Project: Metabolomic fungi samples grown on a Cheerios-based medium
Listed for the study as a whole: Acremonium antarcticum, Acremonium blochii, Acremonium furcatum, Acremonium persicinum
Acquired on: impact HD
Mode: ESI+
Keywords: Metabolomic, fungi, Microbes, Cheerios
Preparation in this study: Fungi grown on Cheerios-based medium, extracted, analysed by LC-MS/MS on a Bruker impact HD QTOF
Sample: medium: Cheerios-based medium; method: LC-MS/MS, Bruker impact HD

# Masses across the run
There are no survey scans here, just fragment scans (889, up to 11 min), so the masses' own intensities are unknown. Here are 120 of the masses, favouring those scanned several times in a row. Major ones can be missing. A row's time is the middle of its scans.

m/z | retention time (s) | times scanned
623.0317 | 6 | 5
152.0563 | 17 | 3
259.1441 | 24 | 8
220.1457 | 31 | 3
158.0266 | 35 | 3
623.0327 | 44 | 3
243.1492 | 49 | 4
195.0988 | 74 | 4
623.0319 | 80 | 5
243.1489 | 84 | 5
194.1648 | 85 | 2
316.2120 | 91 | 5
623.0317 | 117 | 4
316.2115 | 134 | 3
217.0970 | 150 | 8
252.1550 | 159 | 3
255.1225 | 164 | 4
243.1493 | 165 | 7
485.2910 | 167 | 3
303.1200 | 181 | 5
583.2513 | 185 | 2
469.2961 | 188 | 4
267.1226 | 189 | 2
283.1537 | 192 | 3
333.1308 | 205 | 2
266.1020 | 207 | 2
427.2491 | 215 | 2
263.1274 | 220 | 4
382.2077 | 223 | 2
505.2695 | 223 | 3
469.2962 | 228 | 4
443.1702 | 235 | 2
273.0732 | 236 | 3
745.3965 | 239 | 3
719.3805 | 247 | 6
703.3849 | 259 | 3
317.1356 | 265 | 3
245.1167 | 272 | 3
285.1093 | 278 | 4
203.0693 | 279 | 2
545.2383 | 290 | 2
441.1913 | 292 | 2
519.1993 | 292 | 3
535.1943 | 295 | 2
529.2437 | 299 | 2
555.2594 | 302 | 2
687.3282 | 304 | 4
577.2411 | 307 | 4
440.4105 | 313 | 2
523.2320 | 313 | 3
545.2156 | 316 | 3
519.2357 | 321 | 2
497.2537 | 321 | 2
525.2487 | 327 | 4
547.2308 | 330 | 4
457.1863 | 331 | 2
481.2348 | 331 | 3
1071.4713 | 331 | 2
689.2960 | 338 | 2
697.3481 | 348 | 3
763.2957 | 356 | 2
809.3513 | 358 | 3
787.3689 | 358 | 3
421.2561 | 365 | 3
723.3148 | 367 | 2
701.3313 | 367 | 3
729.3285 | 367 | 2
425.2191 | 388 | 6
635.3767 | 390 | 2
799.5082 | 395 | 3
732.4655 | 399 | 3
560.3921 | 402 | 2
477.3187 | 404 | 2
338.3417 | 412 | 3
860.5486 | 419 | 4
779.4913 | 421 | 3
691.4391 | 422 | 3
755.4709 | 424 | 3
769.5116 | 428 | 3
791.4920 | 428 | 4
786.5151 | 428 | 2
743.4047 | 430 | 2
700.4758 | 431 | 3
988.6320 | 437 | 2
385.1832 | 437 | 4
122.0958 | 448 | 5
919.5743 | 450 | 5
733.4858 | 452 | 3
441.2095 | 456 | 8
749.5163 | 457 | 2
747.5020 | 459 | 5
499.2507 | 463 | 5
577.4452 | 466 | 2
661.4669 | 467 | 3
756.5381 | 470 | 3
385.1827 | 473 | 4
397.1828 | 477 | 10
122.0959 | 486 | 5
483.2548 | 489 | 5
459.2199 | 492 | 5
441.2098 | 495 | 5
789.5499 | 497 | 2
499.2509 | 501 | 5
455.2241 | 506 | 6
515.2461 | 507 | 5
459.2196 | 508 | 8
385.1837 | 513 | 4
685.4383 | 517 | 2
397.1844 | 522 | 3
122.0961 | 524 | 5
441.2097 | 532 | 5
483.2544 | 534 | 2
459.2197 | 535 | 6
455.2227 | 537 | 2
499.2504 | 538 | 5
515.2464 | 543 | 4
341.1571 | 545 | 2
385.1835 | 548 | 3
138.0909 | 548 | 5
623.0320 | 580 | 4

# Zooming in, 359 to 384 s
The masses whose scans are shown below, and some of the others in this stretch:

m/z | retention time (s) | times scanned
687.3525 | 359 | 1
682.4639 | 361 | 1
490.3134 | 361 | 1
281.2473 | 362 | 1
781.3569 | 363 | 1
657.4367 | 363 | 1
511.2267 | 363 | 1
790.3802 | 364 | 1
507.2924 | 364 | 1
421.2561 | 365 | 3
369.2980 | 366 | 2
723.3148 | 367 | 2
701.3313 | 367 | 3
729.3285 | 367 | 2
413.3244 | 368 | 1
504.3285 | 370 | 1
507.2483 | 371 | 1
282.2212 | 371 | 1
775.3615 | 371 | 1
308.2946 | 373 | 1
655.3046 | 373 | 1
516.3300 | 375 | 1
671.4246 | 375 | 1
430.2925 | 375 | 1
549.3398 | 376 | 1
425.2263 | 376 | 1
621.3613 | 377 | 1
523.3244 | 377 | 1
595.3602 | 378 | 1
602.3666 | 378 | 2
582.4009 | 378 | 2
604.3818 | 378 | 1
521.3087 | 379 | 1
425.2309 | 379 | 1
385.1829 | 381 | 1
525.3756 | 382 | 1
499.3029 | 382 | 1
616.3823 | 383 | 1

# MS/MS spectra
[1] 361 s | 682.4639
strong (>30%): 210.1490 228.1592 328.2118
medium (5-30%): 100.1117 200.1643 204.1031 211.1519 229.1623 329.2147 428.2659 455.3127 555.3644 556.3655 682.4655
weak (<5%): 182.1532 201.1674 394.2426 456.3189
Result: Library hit: Enniatin A; C36H63N3O9; [M+H]+; CCC(C)C1C(=O)OC(C(C)C)C(=O)N(C)C(C(C)CC)C(=O)OC(C(C)C)C(=O)N(C)C(C(C)CC)C(=O)OC(C(C)C)C(=O)N1C. A positional isomer or stereoisomer could give the same spectrum.
Peak formulas, by exact mass: 682.4655 = C36H64N3O9+ (precursor); 455.3127 = C24H43N2O6+; 328.2118 = C17H30NO5+; 228.1592 = C12H22NO3+; 210.1490 = C12H20NO2+; 200.1643 = C11H22NO2+; 182.1532 = C11H20NO+; 100.1117 = C6H14N+

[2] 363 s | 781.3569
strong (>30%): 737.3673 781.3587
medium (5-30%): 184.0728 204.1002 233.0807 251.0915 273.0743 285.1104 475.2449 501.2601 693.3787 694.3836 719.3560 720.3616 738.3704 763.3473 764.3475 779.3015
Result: Precursor loses H2O to 763.3473, CO2 to 737.3673.

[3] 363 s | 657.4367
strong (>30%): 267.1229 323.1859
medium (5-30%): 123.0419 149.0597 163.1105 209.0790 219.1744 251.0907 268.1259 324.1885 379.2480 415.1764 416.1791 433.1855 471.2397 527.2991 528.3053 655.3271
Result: Tentatively CC(C)(C)c1cc(CCC(=O)OCC(CO)(CO)COC(=O)CCc2cc(C(C)(C)C)c(O)c(C(C)(C)C)c2)cc(C(C)(C)C)c1O (C39H60O8, [M+H]+). Estimated probability 0.63.
Ranked candidates for C39H60O8 [M+H]+: CC(C)(C)c1cc(CCC(=O)OCC(CO)(CO)COC(=O)CCc2cc(C(C)(C)C)c(O)c(C(C)(C)C)c2)cc(C(C)(C)C)c1O 0.63; CC(C)(C)c1cc(CCC(=O)OCC(C)(COC(=O)CCc2cc(C(C)(C)C)c(O)c(C(C)(C)C)c2)C(O)O)cc(C(C)(C)C)c1O 0.07; not listed 0.30
Peak formulas, by exact mass: 527.2991 = C31H43O7+; 433.1855 = C23H29O8+; 415.1764 = C23H27O7+; 379.2480 = C22H35O5+; 323.1859 = C18H27O5+; 267.1229 = C14H19O5+; 251.0907 = C13H15O5+; 219.1744 = C15H23O+; 163.1105 = C11H15O+; 149.0597 = C9H9O2+

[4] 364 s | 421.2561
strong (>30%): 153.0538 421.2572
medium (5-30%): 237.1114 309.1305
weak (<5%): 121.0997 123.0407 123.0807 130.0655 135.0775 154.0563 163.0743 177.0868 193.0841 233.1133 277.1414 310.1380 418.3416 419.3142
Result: C22H38NaO6+; most likely C22H38O6 as [M+Na]+. No structure assigned. This scan alone may not settle the call. Estimated probability 0.71.
Peak formulas, by exact mass: 309.1305 = C14H22NaO6+; 277.1414 = C14H22NaO4+; 237.1114 = C13H17O4+; 233.1133 = C12H18NaO3+; 193.0841 = C9H14NaO3+; 163.0743 = C10H11O2+; 153.0538 = C8H9O3+; 135.0775 = C7H12NaO+; 123.0807 = C8H11O+; 123.0407 = C5H8NaO2+

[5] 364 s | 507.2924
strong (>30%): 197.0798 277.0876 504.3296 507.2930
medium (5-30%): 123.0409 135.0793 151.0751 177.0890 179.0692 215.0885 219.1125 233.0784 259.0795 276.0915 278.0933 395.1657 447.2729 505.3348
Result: Best ion formula, uncertain: C26H44NaO8+. Estimated probability 0.73.
Peak formulas, by exact mass: 507.2930 = C26H44NaO8+ (precursor); 395.1657 = C18H28NaO8+; 277.0876 = C9H18NaO8+; 233.0784 = C11H14NaO4+; 215.0885 = C8H16NaO5+; 197.0798 = C10H13O4+; 179.0692 = C10H11O3+; 177.0890 = C9H14NaO2+; 151.0751 = C9H11O2+; 135.0793 = C9H11O+; 123.0409 = C5H8NaO2+

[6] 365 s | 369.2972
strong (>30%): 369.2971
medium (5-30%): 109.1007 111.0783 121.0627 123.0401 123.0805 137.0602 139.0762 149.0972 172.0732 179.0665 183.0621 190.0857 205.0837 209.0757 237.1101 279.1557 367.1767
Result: Best ion formula, uncertain: C22H41O4+. This scan alone may not settle the call.

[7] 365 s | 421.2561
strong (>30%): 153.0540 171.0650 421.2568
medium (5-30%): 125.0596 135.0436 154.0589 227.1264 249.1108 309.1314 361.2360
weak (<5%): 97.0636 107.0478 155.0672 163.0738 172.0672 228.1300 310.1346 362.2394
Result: Best ion formula, uncertain: C22H38NaO6+. Estimated probability 0.66.
Peak formulas, by exact mass: 421.2568 = C22H38NaO6+ (precursor); 309.1314 = C14H22NaO6+; 227.1264 = C12H19O4+; 171.0650 = C8H11O4+; 153.0540 = C8H9O3+; 135.0436 = C8H7O2+; 125.0596 = C7H9O2+

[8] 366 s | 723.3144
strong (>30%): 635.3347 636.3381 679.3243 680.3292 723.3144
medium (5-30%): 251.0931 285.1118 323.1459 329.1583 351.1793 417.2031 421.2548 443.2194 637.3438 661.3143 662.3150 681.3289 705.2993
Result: Best ion formula, uncertain: C41H48NaO10+. Estimated probability 0.53.
Peak formulas, by exact mass: 723.3144 = C41H48NaO10+ (precursor); 705.2993 = C41H46NaO9+ loss of H2O; 679.3243 = C40H48NaO8+ loss of CO2; 661.3143 = C40H46NaO7+ loss of CH2O3; 421.2548 = C22H38NaO6+; 351.1793 = C19H27O6+; 329.1583 = C16H25O7+; 323.1459 = C15H24NaO6+; 285.1118 = C17H17O4+

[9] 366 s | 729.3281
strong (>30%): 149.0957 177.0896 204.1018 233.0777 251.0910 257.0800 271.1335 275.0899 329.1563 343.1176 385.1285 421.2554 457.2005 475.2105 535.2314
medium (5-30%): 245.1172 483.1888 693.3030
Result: Precursor loses 2 H2O to 693.3030.

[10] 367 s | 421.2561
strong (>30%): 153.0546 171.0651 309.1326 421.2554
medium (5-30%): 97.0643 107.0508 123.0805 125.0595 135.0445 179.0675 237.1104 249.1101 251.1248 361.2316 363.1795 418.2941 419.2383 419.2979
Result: C22H38NaO6+; most likely C22H38O6 as [M+Na]+. No structure assigned. This scan alone may not settle the call. Estimated probability 0.71.
Peak formulas, by exact mass: 421.2554 = C22H38NaO6+ (precursor); 251.1248 = C12H20NaO4+; 249.1101 = C12H18NaO4+; 179.0675 = C8H12NaO3+; 171.0651 = C8H11O4+; 153.0546 = C8H9O3+; 135.0445 = C8H7O2+; 125.0595 = C7H9O2+; 123.0805 = C8H11O+; 97.0643 = C6H9O+

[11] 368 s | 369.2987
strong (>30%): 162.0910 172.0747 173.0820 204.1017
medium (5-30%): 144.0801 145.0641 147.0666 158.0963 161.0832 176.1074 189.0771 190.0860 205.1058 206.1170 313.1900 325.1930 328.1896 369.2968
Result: Best ion formula, uncertain: C22H41O4+. This scan alone may not settle the call. Much of the strong signal is not assigned to this ion.

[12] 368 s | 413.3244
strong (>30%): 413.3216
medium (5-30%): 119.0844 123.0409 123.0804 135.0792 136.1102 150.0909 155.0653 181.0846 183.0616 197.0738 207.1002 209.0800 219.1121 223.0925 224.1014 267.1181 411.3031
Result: Small ions: 123.0804 C8H11O+, 119.0844 C9H11+.

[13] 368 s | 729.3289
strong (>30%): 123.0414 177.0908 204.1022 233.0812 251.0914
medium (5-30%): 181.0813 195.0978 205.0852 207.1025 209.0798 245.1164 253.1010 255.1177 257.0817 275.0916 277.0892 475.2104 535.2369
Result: Unassigned.

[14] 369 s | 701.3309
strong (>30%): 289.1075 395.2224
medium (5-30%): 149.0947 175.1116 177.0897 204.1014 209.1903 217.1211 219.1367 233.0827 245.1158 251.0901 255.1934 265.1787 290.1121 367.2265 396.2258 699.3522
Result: Ranked ion formulas (unconfirmed): C40H44F3N4O4+, score 0.54. Top candidate: [M+H]+ of C40H43F3N4O4. If C40H44F3N4O4+: assigned product ions: 245.1158 C15H17O3+, 219.1367 C14H19O2+, 217.1211 C14H17O2+, 209.1903 C14H25O+, 177.0897 C11H13O2+.

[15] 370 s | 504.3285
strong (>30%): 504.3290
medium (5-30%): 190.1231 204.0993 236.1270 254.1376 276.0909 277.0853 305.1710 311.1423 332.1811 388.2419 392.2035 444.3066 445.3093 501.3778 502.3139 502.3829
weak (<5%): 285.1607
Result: Best ion formula, uncertain: C27H47NNaO6+. This scan alone may not settle the call. Estimated probability 0.74.
Peak formulas, by exact mass: 504.3290 = C27H47NNaO6+ (precursor); 444.3066 = C25H43NNaO4+ loss of C2H4O2; 392.2035 = C19H31NNaO6+; 332.1811 = C17H27NNaO4+; 305.1710 = C16H26NaO4+; 254.1376 = C13H20NO4+; 236.1270 = C13H18NO3+; 204.0993 = C10H15NNaO2+; 190.1231 = C12H16NO+

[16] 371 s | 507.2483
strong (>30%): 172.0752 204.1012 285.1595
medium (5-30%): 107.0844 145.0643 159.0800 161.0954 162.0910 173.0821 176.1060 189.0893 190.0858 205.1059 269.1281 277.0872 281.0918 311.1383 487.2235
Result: C29H35N2O6+; most likely C29H34N2O6 as [M+H]+. No structure assigned. Estimated probability 0.72.
Peak formulas, by exact mass: 311.1383 = C18H19N2O3+; 285.1595 = C17H21N2O2+; 281.0918 = C16H13N2O3+; 277.0872 = C21H11N+•; 269.1281 = C16H17N2O2+; 204.1012 = C12H14NO2+; 190.0858 = C11H12NO2+; 176.1060 = C11H14NO+; 173.0821 = C11H11NO+•; 172.0752 = C11H10NO+; 162.0910 = C10H12NO+; 161.0954 = C11H13O+; 159.0800 = C11H11O+; 145.0643 = C10H9O+; 107.0844 = C8H11+

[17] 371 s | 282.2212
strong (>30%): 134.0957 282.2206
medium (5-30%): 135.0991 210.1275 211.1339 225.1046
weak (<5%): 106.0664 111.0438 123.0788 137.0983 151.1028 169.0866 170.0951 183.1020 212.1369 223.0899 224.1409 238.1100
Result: C20H28N+; most likely C20H27N as [M+H]+. No structure assigned. This scan alone may not settle the call. Estimated probability 0.75.
Ranked candidates for C20H27N [M+H]+: N-phenyl-4-(2,4,4-trimethylpentan-2-yl)aniline, CC(C)(C)CC(C)(C)c1ccc(Nc2ccccc2)cc1 0.15; DBDPA, CC(C)(C)c1ccc(Nc2ccc(C(C)(C)C)cc2)cc1 0.08; not listed 0.77
Peak formulas, by exact mass: 282.2206 = C20H28N+ (precursor); 211.1339 = C15H17N+•; 210.1275 = C15H16N+ loss of C5H12; 170.0951 = C12H12N+; 134.0957 = C9H12N+

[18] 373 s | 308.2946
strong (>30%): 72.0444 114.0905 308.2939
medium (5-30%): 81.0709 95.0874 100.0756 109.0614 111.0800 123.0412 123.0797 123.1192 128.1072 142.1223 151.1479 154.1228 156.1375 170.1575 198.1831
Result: Tentatively the lipid FA 18:2 amide of dimethylamine (C20H37NO, [M+H]+). Estimated probability 0.53.
Peak formulas, by exact mass: 308.2939 = C20H38NO+ (precursor); 156.1375 = C9H18NO+; 154.1228 = C9H16NO+; 151.1479 = C11H19+; 142.1223 = C8H16NO+; 128.1072 = C7H14NO+; 123.0797 = C8H11O+; 114.0905 = C6H12NO+; 111.0800 = C7H11O+; 100.0756 = C5H10NO+; 72.0444 = C3H6NO+

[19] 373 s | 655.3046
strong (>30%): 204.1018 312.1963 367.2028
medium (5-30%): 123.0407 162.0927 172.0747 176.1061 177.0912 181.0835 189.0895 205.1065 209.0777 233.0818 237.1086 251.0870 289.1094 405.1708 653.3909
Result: No annotation.

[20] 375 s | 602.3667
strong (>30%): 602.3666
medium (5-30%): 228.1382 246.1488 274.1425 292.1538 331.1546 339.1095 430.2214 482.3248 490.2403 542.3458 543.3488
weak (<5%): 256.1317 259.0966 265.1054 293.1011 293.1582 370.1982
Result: Best ion formula, uncertain: C32H53NNaO8+. Estimated probability 0.63.
Peak formulas, by exact mass: 602.3666 = C32H53NNaO8+ (precursor); 490.2403 = C24H37NNaO8+; 430.2214 = C22H33NNaO6+; 370.1982 = C20H29NNaO4+; 331.1546 = C19H23O5+; 293.1011 = C15H17O6+; 292.1538 = C16H22NO4+; 274.1425 = C16H20NO3+; 259.0966 = C15H15O4+; 256.1317 = C16H18NO2+; 246.1488 = C15H20NO2+; 228.1382 = C15H18NO+

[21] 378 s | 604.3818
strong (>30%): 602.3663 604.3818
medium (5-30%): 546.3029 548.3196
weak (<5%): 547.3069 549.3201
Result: Precursor loses C4H8 to 548.3196. Ranked ion formulas (unconfirmed): C27H59NO11P+, score 0.27; C32H55NNaO8+, score 0.11.

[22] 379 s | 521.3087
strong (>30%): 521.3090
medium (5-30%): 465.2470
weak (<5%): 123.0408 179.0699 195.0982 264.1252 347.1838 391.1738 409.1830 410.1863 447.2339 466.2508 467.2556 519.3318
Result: C27H46NaO8+; most likely C27H46O8 as [M+Na]+. No structure assigned. Estimated probability 0.84.
Peak formulas, by exact mass: 521.3090 = C27H46NaO8+ (precursor); 465.2470 = C23H38NaO8+ loss of C4H8; 447.2339 = C23H36NaO7+ loss of C4H10O; 409.1830 = C19H30NaO8+; 391.1738 = C19H28NaO7+; 347.1838 = C18H28NaO5+; 195.0982 = C9H16NaO3+; 123.0408 = C5H8NaO2+

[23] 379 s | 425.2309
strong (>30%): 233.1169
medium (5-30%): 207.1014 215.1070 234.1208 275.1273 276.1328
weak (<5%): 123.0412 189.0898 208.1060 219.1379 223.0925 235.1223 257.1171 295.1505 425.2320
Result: C26H33O5+; most likely C26H32O5 as [M+H]+. No structure assigned. Estimated probability 0.88.
Peak formulas, by exact mass: 425.2320 = C26H33O5+ (precursor); 275.1273 = C16H19O4+; 257.1171 = C16H17O3+; 233.1169 = C14H17O3+; 215.1070 = C14H15O2+; 207.1014 = C12H15O3+

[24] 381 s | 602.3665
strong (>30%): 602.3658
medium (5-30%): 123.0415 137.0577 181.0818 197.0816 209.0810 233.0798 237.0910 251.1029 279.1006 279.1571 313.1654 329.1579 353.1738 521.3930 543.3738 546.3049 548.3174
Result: Precursor loses C4H8 to 546.3049.

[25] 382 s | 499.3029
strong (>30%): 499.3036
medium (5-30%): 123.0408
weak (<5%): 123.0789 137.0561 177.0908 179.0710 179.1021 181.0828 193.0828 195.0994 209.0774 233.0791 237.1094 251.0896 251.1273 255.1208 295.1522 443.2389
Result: Best ion formula, uncertain: C28H44NaO6+. Estimated probability 0.60.
Peak formulas, by exact mass: 499.3036 = C28H44NaO6+ (precursor); 443.2389 = C24H36NaO6+ loss of C4H8; 251.1273 = C14H19O4+; 237.1094 = C11H18NaO4+; 209.0774 = C9H14NaO4+; 195.0994 = C9H16NaO3+; 193.0828 = C9H14NaO3+; 181.0828 = C8H14NaO3+; 177.0908 = C11H13O2+; 137.0561 = C6H10NaO2+; 123.0408 = C5H8NaO2+

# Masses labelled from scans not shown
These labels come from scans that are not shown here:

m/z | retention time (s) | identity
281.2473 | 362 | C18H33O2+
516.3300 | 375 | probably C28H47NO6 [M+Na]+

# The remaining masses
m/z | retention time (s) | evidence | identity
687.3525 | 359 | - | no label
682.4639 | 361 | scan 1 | putatively Enniatin A or an isomer, C36H63N3O9 [M+H]+
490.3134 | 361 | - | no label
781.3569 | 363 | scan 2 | no label
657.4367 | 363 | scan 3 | tentatively CC(C)(C)c1cc(CCC(=O)OCC(CO)(CO)COC(=O)CCc2cc(C(C)(C)C)c(O)c(C(C)(C)C)c2)cc(C(C)(C)C)c1O, C39H60O8 [M+H]+, usually a lab contaminant
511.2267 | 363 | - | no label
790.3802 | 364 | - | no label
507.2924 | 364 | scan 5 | tentatively C26H44NaO8+
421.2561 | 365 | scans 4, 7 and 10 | probably C22H38O6 [M+Na]+
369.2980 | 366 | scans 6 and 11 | tentatively C22H41O4+
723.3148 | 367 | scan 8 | tentatively C41H48NaO10+
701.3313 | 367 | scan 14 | no label
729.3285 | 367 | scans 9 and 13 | no label
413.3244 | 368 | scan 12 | no label
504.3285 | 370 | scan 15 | tentatively C27H47NNaO6+
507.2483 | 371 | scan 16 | probably C29H34N2O6 [M+H]+
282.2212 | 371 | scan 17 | probably C20H27N [M+H]+
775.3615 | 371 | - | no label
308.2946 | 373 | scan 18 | tentatively FA 18:2 amide of dimethylamine, C20H37NO [M+H]+
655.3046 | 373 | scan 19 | no label
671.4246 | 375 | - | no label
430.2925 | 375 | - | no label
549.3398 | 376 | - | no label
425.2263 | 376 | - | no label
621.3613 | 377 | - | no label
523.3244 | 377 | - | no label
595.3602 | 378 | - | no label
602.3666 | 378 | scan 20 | tentatively C32H53NNaO8+
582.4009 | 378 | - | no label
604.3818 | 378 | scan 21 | no label
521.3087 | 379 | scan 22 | probably C27H46O8 [M+Na]+
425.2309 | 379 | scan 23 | probably C26H32O5 [M+H]+
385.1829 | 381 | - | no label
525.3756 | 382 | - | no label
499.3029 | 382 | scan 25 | tentatively C28H44NaO6+
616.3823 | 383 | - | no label